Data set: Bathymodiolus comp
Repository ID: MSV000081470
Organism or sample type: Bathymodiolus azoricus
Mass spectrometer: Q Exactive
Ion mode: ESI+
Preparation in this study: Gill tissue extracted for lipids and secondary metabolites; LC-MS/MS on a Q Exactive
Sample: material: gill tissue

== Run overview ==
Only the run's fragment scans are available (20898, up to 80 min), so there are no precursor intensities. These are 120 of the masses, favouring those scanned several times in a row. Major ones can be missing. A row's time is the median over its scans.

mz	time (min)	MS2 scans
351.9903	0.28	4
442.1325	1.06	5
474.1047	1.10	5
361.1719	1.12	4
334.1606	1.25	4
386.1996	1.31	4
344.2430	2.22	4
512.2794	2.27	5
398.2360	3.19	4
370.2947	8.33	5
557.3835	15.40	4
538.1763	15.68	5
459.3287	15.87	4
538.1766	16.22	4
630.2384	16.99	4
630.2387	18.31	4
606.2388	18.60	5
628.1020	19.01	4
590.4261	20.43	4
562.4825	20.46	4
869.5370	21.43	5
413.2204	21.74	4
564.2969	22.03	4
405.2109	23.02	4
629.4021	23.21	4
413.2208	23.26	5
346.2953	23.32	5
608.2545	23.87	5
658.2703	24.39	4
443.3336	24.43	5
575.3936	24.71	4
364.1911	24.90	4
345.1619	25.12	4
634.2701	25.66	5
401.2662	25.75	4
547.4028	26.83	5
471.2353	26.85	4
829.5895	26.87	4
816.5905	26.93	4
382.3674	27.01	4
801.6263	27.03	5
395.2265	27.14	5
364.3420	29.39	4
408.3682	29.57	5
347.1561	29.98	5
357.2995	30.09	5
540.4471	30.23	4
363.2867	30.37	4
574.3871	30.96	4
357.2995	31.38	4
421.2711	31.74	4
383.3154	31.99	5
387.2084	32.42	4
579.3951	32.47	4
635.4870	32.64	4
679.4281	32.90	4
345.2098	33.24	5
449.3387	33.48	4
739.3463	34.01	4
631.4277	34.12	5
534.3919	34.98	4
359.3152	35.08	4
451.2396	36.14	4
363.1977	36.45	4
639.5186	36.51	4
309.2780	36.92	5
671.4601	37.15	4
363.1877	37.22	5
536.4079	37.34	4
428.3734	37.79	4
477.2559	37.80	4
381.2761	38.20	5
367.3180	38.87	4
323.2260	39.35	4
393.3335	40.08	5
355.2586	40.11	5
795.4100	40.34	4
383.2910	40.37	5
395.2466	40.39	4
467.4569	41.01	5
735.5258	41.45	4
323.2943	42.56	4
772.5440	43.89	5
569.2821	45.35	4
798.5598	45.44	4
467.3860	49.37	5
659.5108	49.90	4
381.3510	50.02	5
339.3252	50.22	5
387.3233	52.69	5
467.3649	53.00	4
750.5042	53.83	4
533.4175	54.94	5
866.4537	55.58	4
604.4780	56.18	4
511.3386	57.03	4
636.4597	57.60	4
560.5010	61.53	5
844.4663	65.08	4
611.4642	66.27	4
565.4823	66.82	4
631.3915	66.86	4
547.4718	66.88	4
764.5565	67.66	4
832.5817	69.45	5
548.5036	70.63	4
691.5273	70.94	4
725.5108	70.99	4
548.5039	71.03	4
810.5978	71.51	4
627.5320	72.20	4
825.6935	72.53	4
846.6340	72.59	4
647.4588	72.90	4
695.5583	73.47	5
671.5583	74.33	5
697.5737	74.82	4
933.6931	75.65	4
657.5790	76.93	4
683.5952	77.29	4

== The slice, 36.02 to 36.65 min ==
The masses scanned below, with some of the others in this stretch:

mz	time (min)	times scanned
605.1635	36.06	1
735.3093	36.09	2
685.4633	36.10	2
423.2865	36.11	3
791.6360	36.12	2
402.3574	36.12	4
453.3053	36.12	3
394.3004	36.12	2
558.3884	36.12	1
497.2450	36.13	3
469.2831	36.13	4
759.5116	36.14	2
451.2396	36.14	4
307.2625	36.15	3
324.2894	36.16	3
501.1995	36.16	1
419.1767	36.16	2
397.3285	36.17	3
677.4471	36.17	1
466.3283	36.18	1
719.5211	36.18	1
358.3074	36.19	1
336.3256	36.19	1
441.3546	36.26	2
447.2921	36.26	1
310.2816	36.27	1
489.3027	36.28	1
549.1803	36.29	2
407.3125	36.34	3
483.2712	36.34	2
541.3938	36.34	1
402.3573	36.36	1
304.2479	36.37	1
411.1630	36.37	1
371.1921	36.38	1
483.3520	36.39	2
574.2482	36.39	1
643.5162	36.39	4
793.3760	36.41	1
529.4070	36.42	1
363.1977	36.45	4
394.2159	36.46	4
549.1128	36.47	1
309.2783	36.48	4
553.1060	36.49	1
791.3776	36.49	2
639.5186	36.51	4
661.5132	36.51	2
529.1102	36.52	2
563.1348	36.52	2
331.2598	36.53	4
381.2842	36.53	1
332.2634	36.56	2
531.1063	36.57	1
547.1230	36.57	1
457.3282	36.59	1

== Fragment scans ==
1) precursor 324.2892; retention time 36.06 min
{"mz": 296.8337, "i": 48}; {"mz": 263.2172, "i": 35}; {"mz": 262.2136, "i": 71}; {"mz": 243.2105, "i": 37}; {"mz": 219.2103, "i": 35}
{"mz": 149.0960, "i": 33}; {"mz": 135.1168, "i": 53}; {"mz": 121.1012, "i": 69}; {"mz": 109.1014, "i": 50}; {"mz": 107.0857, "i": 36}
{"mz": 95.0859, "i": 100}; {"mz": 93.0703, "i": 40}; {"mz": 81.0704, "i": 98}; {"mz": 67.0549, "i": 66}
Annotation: Fragment formulas: 121.1012 C9H13+, 95.0859 C7H11+, 81.0704 C6H9+, 67.0549 C5H7+. Tentatively the lipid FA 18:3 ethyl ester (C20H34O2, [M+NH4]+).

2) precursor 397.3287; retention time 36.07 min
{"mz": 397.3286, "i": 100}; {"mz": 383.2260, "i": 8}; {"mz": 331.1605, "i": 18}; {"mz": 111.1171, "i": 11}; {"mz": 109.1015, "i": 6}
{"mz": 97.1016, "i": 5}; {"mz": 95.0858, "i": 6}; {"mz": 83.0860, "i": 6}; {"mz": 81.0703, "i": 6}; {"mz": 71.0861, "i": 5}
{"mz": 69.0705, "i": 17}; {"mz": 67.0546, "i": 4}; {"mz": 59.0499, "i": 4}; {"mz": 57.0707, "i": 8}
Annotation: Peaks explained: 111.1171 C8H15+, 69.0705 C5H9+. Tentative composition C22H46NaO4+.

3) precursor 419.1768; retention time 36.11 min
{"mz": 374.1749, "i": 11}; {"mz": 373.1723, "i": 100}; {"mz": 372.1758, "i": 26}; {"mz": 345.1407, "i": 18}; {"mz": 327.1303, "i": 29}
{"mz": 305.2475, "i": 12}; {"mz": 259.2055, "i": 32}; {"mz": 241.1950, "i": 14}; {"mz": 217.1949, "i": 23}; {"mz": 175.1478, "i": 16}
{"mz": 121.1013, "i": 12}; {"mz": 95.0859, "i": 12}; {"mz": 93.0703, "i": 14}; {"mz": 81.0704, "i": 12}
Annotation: Precursor loses CH2O2 to 373.1723. Low-mass fragments fit 121.1013 C9H13+, 95.0859 C7H11+, 93.0703 C7H9+, 81.0704 C6H9+. No formula scored well. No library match.

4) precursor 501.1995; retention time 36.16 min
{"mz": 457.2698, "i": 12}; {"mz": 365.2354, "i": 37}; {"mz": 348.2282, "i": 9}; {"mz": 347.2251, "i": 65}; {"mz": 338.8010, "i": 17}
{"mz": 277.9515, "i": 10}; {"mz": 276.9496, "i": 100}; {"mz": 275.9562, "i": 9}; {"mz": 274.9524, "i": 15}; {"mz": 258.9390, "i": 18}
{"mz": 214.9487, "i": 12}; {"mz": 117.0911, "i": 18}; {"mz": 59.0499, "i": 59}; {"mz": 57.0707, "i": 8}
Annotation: Fragment formulas: 276.9496 C4H5O12S+, 258.9390 C4H3O11S+, 117.0911 C6H13O2+, 59.0499 C3H7O+. Tentative composition C20H37O12S+.

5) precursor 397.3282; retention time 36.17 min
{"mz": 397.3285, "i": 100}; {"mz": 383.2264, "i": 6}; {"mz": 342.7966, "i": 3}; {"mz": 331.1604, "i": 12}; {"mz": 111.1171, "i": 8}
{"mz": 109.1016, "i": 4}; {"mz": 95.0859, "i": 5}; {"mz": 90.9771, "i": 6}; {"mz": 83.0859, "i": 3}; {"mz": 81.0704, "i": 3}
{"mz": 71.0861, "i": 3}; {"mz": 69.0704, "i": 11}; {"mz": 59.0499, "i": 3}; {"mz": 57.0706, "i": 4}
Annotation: Peaks explained: 111.1171 C8H15+, 95.0859 C7H11+, 69.0704 C5H9+, 57.0706 C4H9+. Tentative composition C22H46NaO4+.

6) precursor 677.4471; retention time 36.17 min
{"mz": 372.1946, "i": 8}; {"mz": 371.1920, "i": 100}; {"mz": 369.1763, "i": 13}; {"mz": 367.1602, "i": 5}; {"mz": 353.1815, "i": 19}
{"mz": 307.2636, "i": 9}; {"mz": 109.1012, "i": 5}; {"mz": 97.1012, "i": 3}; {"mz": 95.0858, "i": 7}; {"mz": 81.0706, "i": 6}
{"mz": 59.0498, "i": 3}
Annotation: Low-mass fragments fit 95.0858 C7H11+, 81.0706 C6H9+. Candidate ion formulas, none certain: C35H65O12+ 0.66. If right, neutral C35H64O12, [M+H]+. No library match.

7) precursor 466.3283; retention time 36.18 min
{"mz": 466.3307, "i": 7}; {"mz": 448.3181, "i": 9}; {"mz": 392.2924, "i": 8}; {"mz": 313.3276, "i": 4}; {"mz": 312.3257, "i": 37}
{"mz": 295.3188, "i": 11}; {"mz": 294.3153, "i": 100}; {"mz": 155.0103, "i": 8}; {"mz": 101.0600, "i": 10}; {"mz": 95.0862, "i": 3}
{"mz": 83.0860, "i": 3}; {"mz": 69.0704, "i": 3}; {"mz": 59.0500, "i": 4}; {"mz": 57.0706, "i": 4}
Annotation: Fragments: 312.3257 C20H42NO+, 294.3153 C20H40N+. C23H49NO6P+; most likely C23H48NO6P as [M+H]+. No structure assigned. Likely class: Glycerophospholipids.

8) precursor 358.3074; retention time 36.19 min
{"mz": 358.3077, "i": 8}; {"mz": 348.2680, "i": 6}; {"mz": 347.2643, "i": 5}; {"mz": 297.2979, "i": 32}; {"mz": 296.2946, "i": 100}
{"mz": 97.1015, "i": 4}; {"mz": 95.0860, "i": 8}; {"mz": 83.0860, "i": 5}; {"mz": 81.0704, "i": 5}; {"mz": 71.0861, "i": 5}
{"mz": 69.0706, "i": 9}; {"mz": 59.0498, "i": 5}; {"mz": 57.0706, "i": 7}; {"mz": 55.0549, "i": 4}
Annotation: Tentative composition C22H41NNaO+. Another ion of the same compound would help confirm this.

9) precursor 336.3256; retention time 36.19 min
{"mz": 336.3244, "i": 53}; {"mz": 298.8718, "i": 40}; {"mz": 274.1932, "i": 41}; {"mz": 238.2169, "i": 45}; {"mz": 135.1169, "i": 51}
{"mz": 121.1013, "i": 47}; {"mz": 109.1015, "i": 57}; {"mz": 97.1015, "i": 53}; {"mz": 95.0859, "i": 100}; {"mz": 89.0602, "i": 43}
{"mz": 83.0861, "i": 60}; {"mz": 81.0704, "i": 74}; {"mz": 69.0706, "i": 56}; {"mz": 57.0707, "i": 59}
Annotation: Candidate ion formulas, none certain: C22H42NO+ 0.90. If right, neutral C22H41NO, [M+H]+. If C22H42NO+: peaks explained: 109.1015 C8H13+, 95.0859 C7H11+, 83.0861 C6H11+, 81.0704 C6H9+, 69.0706 C5H9+, 57.0707 C4H9+. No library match.

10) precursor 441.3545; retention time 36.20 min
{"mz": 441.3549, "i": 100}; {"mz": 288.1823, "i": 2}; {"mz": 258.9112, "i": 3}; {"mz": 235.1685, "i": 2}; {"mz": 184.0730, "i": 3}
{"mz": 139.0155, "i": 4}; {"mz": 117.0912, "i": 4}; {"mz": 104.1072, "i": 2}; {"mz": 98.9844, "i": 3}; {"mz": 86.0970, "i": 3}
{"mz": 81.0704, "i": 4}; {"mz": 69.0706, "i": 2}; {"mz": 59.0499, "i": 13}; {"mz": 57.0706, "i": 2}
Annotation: Low-mass fragments fit 117.0912 C6H13O2+, 86.0970 C5H12N+, 81.0704 C6H9+, 59.0499 C3H7O+, 57.0706 C4H9+. No formula scored well. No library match.

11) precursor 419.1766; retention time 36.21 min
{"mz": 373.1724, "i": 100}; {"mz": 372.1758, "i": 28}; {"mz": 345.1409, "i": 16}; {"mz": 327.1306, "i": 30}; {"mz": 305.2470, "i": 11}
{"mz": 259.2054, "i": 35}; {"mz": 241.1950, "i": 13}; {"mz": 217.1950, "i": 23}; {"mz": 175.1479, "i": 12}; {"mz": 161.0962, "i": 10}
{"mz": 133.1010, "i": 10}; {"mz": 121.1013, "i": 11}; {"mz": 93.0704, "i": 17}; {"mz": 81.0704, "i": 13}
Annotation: Precursor loses CH2O2 to 373.1724. Low-mass fragments fit 133.1010 C10H13+, 121.1013 C9H13+, 93.0704 C7H9+, 81.0704 C6H9+. No formula scored well. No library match.

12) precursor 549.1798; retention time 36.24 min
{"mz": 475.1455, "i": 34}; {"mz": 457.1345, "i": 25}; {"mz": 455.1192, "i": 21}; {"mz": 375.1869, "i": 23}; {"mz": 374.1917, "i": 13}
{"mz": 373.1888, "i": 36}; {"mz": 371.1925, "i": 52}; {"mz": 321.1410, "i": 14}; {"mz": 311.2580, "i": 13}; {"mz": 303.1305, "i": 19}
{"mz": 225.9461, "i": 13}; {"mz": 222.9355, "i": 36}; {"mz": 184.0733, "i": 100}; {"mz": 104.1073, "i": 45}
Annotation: Low-mass fragments fit 104.1073 C5H14NO+. Commonly read as 104.1073 (choline), though other structures fit. No formula scored well. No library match.

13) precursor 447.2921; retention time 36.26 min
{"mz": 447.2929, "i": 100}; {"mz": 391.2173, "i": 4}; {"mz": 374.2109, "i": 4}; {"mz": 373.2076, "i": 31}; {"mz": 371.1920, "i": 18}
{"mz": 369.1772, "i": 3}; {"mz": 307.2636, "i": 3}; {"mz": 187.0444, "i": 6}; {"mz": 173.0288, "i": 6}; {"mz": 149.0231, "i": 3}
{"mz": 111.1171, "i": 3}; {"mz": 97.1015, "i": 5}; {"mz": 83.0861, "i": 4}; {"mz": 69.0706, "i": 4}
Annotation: Ion formula C21H44NaO8+; adduct and structure open. Another ion of the same compound would help confirm this.

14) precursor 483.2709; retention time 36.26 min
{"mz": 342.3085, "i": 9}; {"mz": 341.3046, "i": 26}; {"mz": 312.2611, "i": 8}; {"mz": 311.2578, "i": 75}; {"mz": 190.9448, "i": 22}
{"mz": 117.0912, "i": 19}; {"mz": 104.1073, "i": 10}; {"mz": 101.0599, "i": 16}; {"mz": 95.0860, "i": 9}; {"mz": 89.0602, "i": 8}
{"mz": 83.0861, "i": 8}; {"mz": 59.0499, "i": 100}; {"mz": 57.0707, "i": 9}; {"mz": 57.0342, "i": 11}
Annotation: Fragments: 341.3046 C21H41O3+, 311.2578 C19H35O3+, 117.0912 C6H13O2+, 101.0599 C5H9O2+, 59.0499 C3H7O+, 57.0342 C3H5O+. C22H44O9P+; most likely C22H43O9P as [M+H]+. No structure assigned. Likely class: Glycerophospholipids.

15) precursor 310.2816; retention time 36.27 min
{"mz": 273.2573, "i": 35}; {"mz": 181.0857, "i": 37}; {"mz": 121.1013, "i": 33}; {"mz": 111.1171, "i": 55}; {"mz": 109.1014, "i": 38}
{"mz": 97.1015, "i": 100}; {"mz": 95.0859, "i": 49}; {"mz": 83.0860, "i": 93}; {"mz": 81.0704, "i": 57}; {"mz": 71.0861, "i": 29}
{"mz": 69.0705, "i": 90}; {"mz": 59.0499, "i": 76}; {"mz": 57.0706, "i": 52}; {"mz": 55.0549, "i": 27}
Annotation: Tentative composition C20H37O2+. What was isolated is the M+1 isotope of that ion.

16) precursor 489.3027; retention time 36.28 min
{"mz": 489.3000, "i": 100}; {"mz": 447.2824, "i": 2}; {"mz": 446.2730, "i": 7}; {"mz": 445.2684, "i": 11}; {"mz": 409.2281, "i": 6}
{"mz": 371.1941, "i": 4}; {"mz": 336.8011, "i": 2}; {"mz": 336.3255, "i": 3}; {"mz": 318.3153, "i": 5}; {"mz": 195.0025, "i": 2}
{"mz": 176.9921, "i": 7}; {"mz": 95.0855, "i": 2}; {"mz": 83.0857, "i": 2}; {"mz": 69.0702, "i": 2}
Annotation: Low-mass fragments fit 95.0855 C7H11+, 83.0857 C6H11+, 69.0702 C5H9+. No formula scored well. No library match.

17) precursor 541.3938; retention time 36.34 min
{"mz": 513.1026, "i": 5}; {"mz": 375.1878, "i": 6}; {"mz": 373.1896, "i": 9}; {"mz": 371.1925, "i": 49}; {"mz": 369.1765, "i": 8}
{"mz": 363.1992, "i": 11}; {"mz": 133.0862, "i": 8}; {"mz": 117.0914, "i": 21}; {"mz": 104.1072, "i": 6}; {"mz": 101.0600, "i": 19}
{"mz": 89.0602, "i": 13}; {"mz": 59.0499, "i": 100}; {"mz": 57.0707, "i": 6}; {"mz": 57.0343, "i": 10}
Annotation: Peaks explained: 371.1925 C15H31O10+, 117.0914 C6H13O2+, 101.0600 C5H9O2+, 59.0499 C3H7O+. [M+H]+ of C27H56O10; best candidate, uncertain: PPG (9), CC(O)COC(C)COC(C)COC(C)COC(C)COC(C)COC(C)COC(C)COC(C)CO. Likely class: Organooxygen compounds.
Candidates for C27H56O10 [M+H]+, with the chance of each:
  PPG (9), CC(O)COC(C)COC(C)COC(C)COC(C)COC(C)COC(C)COC(C)COC(C)CO 0.52
  none of these 0.48

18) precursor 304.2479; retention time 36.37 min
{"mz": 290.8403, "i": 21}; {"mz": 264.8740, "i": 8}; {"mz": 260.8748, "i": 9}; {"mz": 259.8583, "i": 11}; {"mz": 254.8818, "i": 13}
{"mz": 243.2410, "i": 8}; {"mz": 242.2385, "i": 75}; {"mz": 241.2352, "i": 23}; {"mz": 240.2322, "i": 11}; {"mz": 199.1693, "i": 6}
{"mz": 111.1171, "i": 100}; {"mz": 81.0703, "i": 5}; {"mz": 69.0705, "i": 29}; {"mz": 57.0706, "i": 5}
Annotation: Precursor loses CH2O2 + H2O to 240.2322. Fragment formulas: 111.1171 C8H15+, 69.0705 C5H9+. [M+NH4]+ of C16H30O4; best candidate, uncertain: 2,2,4-Trimethyl-1,3-pentadienol diisobutyrate, CC(C)C(=O)OCC(C)(C)C(OC(=O)C(C)C)C(C)C.

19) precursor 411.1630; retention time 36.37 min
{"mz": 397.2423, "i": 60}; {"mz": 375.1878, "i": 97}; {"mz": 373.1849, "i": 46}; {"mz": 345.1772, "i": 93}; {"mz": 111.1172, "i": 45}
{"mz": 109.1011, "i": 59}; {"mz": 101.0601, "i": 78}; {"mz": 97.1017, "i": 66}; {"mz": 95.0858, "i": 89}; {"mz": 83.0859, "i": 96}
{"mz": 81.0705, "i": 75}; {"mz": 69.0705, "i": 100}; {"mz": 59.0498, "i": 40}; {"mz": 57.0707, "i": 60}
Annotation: Precursor loses HCl to 375.1878. Low-mass fragments fit 101.0601 C5H9O2+, 95.0858 C7H11+, 83.0859 C6H11+, 81.0705 C6H9+, 69.0705 C5H9+. No formula scored well. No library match.

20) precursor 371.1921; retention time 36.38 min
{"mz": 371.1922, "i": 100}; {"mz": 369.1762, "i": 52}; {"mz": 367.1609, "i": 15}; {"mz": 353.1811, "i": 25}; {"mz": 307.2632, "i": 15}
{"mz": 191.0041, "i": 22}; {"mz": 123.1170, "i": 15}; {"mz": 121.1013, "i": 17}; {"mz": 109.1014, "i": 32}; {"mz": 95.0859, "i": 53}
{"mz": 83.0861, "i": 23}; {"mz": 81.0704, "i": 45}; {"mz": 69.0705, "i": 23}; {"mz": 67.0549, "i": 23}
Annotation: Candidate ion formulas, none certain: C15H31O10+ 0.54. If right, neutral C15H30O10, [M+H]+. If C15H31O10+: assigned product ions: 353.1811 C15H29O9+, 109.1014 C8H13+, 95.0859 C7H11+, 83.0861 C6H11+, 81.0704 C6H9+, 69.0705 C5H9+. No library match.

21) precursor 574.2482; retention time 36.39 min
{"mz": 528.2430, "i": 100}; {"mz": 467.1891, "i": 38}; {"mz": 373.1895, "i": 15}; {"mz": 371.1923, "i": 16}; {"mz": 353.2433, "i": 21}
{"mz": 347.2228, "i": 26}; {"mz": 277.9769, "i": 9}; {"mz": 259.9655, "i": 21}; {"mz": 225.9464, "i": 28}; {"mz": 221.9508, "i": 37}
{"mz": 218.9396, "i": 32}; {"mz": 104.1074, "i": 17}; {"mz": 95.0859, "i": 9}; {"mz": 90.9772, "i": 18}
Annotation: Precursor loses CH2O2 to 528.2430. Low-mass fragments fit 104.1074 C5H14NO+, 95.0859 C7H11+. Commonly read as 104.1074 (choline), though other structures fit. No formula scored well. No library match.

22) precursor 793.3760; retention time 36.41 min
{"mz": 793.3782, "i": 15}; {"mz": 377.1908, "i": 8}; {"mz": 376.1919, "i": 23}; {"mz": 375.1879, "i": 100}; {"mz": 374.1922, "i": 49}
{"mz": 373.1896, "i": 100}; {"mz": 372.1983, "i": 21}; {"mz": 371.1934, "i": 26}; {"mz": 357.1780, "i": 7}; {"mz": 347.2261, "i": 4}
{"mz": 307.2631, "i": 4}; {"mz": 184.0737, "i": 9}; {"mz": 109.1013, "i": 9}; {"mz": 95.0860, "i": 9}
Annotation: Low-mass fragments fit 109.1013 C8H13+, 95.0860 C7H11+. No formula scored well. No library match.

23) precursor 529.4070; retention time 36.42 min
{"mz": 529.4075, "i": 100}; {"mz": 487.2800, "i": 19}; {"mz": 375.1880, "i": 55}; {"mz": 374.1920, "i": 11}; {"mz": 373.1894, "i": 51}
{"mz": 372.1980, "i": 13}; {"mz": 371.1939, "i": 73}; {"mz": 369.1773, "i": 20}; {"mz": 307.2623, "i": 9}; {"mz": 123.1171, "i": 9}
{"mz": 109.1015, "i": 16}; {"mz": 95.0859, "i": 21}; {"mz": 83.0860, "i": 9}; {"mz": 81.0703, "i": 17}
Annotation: Low-mass fragments fit 123.1171 C9H15+, 109.1015 C8H13+, 95.0859 C7H11+, 83.0860 C6H11+, 81.0703 C6H9+. No formula scored well. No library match.

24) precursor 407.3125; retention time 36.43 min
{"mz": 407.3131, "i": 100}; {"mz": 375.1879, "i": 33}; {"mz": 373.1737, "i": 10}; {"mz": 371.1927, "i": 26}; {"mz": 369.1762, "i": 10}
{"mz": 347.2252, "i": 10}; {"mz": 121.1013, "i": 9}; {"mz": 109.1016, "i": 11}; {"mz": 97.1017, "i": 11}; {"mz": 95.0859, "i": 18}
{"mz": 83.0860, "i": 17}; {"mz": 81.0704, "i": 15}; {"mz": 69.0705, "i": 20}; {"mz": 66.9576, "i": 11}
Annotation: Ion formula C23H44NaO4+; adduct and structure open. Likely class: Glycerolipids. Another ion of the same compound would help confirm this.

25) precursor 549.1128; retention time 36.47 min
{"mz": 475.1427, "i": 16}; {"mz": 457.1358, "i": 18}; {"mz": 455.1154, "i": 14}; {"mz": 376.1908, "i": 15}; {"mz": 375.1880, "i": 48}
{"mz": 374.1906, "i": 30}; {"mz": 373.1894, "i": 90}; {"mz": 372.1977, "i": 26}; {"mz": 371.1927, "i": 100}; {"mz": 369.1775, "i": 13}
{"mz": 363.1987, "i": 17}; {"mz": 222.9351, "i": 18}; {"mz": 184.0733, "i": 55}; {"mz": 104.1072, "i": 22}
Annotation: Low-mass fragments fit 104.1072 C5H14NO+. Commonly read as 104.1072 (choline), though other structures fit. No formula scored well. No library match.

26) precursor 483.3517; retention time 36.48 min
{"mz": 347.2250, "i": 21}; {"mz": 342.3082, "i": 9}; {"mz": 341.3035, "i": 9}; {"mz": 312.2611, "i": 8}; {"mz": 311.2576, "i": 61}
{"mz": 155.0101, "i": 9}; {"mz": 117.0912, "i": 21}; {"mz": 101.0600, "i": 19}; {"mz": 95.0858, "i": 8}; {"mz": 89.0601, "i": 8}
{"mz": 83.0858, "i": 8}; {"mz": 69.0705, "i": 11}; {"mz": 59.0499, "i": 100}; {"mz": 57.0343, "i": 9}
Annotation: Peaks explained: 117.0912 C6H13O2+, 101.0600 C5H9O2+, 83.0858 C6H11+, 69.0705 C5H9+, 59.0499 C3H7O+, 57.0343 C3H5O+. Likely PPG (8), CC(O)COC(C)COC(C)COC(C)COC(C)COC(C)COC(C)COC(C)CO or a close isomer (C24H50O9, [M+H]+). Likely class: Organooxygen compounds.
Candidates for C24H50O9 [M+H]+, with the chance of each:
  PPG (8), CC(O)COC(C)COC(C)COC(C)COC(C)COC(C)COC(C)COC(C)CO 0.22
  CC(O)COC(C)COC(C)COC(C)COCC(C)OCC(C)OCC(C)OCC(C)O 0.13
  none of these 0.65

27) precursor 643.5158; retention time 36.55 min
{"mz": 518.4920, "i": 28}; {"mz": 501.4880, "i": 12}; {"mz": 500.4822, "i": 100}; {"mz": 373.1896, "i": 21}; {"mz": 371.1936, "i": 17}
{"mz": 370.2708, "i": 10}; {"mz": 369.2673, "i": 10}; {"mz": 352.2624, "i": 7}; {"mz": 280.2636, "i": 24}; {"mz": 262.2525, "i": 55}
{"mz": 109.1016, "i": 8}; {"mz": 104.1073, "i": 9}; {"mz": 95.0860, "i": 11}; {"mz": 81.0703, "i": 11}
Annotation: Assigned product ions: 500.4822 C34H62NO+, 280.2636 C18H34NO+, 262.2525 C18H32N+, 81.0703 C6H9+. [M+H]+ of C36H71N2O5P; a weak lead is CCCCCCCCCC=CCCC=CC(O)C(COP(=O)(O)CCN)NC(=O)CCCCCCCCCCCCCCC or something close to it. Likely class: Sphingolipids.
Candidates for C36H71N2O5P [M+H]+, with the chance of each:
  CCCCCCCCCC=CCCC=CC(O)C(COP(=O)(O)CCN)NC(=O)CCCCCCCCCCCCCCC 0.37
  none of these 0.63

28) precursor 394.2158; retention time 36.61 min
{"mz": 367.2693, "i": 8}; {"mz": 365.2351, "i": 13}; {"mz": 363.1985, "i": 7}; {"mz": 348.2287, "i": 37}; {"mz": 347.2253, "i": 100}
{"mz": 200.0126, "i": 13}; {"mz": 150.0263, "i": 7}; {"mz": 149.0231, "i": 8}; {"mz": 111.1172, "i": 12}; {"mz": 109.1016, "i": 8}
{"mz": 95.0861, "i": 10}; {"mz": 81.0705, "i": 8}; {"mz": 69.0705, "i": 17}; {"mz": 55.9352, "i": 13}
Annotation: Low-mass fragments fit 111.1172 C8H15+, 109.1016 C8H13+, 95.0861 C7H11+, 81.0705 C6H9+, 69.0705 C5H9+. No formula scored well. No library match.

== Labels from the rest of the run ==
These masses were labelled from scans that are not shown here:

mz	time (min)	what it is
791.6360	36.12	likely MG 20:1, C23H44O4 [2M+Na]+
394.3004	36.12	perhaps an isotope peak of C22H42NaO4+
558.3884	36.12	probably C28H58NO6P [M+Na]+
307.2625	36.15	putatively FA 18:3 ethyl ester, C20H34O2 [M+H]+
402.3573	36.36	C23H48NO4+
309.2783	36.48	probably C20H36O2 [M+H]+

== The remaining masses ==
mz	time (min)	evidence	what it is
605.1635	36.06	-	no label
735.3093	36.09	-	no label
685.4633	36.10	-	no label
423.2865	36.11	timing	probably [M+K]+ of the molecule that gives 791.6360 (likely MG 20:1)
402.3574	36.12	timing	probably [M+NH4]+ of the molecule that gives 791.6360 (likely MG 20:1)
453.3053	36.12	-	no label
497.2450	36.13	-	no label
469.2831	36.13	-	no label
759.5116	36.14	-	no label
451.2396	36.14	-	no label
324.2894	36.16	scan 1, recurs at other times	tentatively FA 18:3 ethyl ester, C20H34O2 [M+NH4]+ (perhaps background, or a peak's tail)
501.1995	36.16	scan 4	tentatively C20H37O12S+
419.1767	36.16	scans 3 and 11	no label
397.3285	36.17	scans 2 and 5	tentatively C22H46NaO4+
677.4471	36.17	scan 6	no label
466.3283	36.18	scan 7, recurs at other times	probably C23H48NO6P [M+H]+ (perhaps background, or a peak's tail)
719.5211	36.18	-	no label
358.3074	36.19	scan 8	tentatively C22H41NNaO+
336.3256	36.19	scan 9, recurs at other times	no label (perhaps background, or a peak's tail)
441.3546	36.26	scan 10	no label
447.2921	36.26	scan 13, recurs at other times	probably C21H44NaO8+ (perhaps background, or a peak's tail)
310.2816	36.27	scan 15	perhaps an isotope peak of C20H37O2+
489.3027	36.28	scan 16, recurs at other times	no label (perhaps background, or a peak's tail)
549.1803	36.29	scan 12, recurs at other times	no label (perhaps background, or a peak's tail)
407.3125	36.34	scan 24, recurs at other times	probably C23H44NaO4+ (perhaps background, or a peak's tail)
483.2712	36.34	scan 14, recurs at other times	probably C22H43O9P [M+H]+ (perhaps background, or a peak's tail)
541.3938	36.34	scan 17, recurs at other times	tentatively PPG (9), C27H56O10 [M+H]+, usually a lab contaminant (perhaps background, or a peak's tail)
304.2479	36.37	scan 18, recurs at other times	tentatively 2,2,4-Trimethyl-1,3-pentadienol diisobutyrate, C16H30O4 [M+NH4]+, usually a lab contaminant (perhaps background, or a peak's tail)
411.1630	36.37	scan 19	no label
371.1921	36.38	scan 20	no label
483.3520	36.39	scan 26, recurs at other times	likely PPG (8) or an isomer, C24H50O9 [M+H]+, usually a lab contaminant (perhaps background, or a peak's tail)
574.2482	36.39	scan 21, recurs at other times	no label (perhaps background, or a peak's tail)
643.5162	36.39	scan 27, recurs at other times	tentatively CCCCCCCCCC=CCCC=CC(O)C(COP(=O)(O)CCN)NC(=O)CCCCCCCCCCCCCCC or an isomer, C36H71N2O5P [M+H]+ (perhaps background, or a peak's tail)
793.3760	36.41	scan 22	no label
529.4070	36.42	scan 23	no label
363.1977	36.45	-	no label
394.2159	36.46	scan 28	no label
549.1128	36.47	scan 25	no label
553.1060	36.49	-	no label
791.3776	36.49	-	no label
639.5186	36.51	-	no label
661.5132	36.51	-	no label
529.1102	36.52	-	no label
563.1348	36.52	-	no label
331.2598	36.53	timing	probably [M+Na]+ of the molecule that gives 309.2783 (C20H36O2)
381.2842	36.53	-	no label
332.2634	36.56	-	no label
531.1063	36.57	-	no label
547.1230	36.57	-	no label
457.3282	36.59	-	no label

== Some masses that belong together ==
- At 36.12 min, 3 masses probably come from one molecule, likely MG 20:1 (C23H44O4): 791.6360 [2M+Na]+, 402.3574 [M+NH4]+ and 423.2865 [M+K]+.
- At 36.48 min, 2 masses probably come from one molecule, C20H36O2: 309.2783 [M+H]+ and 331.2598 [M+Na]+.